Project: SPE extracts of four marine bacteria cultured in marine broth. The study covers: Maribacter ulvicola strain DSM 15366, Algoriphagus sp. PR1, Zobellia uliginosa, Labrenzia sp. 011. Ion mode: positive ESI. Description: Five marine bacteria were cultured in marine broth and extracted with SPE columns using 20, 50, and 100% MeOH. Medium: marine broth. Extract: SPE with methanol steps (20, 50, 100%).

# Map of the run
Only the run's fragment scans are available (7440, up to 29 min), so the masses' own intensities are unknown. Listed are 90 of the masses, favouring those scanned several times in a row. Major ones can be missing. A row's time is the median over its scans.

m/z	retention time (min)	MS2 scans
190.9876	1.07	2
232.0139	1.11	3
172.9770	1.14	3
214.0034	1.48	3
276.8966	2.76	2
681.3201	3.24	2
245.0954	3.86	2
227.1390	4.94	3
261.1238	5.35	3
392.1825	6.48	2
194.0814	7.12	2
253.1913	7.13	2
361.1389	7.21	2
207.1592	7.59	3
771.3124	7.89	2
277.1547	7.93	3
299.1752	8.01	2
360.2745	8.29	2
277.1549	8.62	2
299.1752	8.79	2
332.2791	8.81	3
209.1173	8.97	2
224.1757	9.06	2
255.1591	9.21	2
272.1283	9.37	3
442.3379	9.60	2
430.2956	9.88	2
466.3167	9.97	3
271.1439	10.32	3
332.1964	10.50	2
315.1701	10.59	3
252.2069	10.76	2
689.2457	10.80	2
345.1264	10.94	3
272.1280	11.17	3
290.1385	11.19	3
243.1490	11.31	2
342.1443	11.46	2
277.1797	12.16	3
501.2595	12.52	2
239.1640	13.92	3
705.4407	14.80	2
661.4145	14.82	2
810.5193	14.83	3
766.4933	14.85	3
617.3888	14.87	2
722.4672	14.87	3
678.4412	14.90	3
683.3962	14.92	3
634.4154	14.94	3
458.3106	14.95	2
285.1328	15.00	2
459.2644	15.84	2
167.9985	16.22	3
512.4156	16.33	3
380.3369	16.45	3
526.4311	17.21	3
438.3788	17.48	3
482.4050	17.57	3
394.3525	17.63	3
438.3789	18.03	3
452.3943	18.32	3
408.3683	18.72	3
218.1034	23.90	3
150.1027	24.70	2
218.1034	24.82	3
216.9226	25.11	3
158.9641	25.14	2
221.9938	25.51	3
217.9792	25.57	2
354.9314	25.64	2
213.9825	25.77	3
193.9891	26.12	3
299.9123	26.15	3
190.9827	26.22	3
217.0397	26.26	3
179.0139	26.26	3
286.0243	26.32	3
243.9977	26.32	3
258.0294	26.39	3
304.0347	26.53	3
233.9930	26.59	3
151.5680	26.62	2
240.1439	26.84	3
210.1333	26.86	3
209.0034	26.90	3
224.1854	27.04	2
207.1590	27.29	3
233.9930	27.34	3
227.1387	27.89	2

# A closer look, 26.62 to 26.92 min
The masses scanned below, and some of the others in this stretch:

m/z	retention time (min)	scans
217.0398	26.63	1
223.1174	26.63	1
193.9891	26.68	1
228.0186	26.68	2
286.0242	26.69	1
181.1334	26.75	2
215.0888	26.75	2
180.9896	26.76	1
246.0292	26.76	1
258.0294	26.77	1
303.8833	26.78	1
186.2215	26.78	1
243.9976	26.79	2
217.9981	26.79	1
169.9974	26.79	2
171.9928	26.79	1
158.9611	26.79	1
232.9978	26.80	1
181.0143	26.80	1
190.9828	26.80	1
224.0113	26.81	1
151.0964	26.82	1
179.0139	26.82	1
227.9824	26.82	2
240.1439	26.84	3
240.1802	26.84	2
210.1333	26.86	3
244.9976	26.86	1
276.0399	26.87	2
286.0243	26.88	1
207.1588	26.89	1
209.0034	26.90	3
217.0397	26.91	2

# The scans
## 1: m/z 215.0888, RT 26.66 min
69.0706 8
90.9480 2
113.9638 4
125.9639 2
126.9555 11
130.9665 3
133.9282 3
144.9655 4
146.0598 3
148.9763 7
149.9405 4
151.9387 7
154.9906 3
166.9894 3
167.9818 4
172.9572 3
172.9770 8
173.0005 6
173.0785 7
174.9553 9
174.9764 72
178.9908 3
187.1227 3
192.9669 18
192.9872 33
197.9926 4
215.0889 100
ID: Composition C8H16NaO5+; not identified further. This ion alone may not settle the call.

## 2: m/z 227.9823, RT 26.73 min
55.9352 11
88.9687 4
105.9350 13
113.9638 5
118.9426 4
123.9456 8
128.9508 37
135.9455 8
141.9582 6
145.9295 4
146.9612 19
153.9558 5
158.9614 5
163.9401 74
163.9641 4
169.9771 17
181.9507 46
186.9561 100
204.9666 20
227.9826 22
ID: Reads as inorganic or metal-containing ion. Confidence 0.80.

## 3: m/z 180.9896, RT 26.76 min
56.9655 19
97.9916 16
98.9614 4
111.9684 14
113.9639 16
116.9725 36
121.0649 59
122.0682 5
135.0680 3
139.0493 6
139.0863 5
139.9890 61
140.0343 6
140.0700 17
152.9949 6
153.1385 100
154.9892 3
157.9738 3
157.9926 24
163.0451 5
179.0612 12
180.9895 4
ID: Mass differences fit CH2O2 + H2O to 116.9725.

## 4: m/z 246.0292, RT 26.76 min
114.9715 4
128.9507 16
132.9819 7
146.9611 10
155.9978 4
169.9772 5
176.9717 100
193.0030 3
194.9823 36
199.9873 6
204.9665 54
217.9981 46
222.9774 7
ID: Reads as inorganic or metal-containing ion. Confidence 0.80.

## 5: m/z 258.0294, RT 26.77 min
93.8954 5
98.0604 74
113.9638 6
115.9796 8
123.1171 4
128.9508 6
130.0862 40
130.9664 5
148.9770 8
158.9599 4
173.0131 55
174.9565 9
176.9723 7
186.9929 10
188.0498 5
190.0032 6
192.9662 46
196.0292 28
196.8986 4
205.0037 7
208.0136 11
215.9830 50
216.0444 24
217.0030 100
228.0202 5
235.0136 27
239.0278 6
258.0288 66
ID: Reads as iron adduct ion (FeC8H14N2O4+). Confidence 0.82.

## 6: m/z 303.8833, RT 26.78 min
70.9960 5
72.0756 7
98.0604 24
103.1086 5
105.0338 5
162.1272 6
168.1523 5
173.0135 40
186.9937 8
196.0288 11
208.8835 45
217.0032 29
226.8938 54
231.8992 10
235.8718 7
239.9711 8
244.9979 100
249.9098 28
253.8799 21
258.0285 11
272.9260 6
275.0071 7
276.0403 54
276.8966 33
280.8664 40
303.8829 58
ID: Low-mass fragments fit 98.0604 C5H8NO+.

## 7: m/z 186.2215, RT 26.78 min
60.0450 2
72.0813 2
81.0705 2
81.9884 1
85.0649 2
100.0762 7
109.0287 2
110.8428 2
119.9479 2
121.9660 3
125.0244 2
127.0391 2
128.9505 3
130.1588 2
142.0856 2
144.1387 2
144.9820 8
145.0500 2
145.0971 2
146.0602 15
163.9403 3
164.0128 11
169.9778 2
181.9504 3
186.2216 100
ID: Mass differences fit C4H8 to 130.1588. Tentative composition C12H28N+.

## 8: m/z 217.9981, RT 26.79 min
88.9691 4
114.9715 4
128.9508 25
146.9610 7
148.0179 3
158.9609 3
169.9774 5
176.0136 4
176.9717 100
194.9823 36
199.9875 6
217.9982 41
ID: Reads as inorganic or metal-containing ion. Confidence 0.80.

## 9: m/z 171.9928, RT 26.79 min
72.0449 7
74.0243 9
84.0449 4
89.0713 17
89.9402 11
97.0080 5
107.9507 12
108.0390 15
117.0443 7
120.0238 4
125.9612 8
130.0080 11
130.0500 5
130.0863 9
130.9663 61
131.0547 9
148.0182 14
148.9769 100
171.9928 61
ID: Reads as inorganic or metal-containing ion. Confidence 0.80.

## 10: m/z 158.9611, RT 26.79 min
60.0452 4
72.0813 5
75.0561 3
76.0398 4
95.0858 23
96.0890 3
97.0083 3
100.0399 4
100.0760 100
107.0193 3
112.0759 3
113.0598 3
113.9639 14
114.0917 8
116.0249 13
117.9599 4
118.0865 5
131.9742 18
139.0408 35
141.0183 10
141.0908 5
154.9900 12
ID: Unknown.

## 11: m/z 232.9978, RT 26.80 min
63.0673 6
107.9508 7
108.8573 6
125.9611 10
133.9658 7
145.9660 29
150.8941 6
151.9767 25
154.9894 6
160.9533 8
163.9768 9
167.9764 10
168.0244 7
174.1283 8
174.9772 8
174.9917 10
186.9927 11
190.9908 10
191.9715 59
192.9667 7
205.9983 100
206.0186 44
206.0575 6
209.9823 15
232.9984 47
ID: Reads as inorganic or metal-containing ion. Confidence 0.80.

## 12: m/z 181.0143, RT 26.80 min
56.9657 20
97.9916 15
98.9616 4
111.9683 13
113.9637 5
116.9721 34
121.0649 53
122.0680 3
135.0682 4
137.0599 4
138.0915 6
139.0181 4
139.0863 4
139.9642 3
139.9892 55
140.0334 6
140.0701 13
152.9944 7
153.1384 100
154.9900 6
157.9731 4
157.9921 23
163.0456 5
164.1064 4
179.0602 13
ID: Unassigned.

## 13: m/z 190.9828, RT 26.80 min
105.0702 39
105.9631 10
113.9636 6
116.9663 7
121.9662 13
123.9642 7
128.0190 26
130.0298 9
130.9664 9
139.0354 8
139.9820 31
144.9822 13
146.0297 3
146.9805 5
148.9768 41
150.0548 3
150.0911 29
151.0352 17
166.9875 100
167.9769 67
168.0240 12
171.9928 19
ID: Reads as iron adduct ion (FeC5H11O2S+). Confidence 0.95.

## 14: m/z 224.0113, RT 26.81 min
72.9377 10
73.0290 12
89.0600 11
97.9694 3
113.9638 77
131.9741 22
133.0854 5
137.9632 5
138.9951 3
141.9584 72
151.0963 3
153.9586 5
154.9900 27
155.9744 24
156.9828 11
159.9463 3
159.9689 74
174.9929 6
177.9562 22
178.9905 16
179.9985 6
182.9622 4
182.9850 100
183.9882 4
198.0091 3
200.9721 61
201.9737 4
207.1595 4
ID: Reads as inorganic or metal-containing ion. Confidence 0.80.

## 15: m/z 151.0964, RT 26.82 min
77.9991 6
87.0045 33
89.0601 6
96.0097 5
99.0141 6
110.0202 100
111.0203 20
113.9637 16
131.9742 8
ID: Tentative composition C6H15O4+. Much of the strong signal is not assigned to this ion.

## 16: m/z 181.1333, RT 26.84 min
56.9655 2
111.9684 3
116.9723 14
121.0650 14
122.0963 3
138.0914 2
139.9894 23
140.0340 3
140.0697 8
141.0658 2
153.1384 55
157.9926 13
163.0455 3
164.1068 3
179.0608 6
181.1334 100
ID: Mass differences fit CO to 153.1384. Composition C10H17N2O+; not identified further. A better scan would help confirm this. Confidence 0.97.

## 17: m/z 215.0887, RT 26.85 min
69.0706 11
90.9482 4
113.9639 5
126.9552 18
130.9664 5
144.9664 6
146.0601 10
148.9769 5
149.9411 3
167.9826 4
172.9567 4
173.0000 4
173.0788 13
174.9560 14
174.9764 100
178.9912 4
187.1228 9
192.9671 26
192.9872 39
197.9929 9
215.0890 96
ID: Mass differences fit C2H2O to 173.0788. Composition C8H16NaO5+; not identified further. This ion alone may not settle the call.

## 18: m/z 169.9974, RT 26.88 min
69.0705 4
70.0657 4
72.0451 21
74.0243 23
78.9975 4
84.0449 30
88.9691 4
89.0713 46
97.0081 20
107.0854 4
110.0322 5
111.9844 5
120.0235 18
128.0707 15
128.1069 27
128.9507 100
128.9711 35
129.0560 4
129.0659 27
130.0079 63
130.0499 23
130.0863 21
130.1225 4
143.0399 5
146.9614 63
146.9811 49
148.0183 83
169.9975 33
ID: Unassigned.

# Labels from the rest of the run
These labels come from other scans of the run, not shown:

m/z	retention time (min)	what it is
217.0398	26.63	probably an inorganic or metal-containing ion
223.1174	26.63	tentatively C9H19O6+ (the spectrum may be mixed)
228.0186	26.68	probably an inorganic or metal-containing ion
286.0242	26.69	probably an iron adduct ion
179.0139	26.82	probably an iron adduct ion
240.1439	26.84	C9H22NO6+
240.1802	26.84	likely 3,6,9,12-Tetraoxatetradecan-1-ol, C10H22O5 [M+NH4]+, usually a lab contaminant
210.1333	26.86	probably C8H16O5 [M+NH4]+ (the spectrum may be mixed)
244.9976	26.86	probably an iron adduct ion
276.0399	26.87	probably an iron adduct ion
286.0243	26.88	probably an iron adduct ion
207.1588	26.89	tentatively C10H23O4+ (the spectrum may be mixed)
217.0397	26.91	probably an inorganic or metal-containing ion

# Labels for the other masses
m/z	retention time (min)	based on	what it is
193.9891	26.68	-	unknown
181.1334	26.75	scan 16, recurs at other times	probably C10H17N2O+ (perhaps background, or a peak's tail)
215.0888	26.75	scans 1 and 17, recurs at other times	probably C8H16NaO5+ (perhaps background, or a peak's tail)
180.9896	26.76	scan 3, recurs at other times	unknown (perhaps background, or a peak's tail)
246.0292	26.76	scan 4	probably an inorganic or metal-containing ion
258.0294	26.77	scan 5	probably an iron adduct ion
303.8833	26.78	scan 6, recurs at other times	unknown (perhaps background, or a peak's tail)
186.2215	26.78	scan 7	tentatively C12H28N+
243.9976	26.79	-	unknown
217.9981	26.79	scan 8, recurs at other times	probably an inorganic or metal-containing ion (perhaps background, or a peak's tail)
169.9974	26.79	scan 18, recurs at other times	unknown (perhaps background, or a peak's tail)
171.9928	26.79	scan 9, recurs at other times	probably an inorganic or metal-containing ion (perhaps background, or a peak's tail)
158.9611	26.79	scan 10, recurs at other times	unknown (perhaps background, or a peak's tail)
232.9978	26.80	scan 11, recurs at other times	probably an inorganic or metal-containing ion (perhaps background, or a peak's tail)
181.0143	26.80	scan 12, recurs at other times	unknown (perhaps background, or a peak's tail)
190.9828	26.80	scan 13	probably an iron adduct ion
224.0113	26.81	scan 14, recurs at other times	probably an inorganic or metal-containing ion (perhaps background, or a peak's tail)
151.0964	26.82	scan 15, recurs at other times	tentatively C6H15O4+ (the spectrum may be mixed) (perhaps background, or a peak's tail)
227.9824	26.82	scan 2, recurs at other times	probably an inorganic or metal-containing ion (perhaps background, or a peak's tail)
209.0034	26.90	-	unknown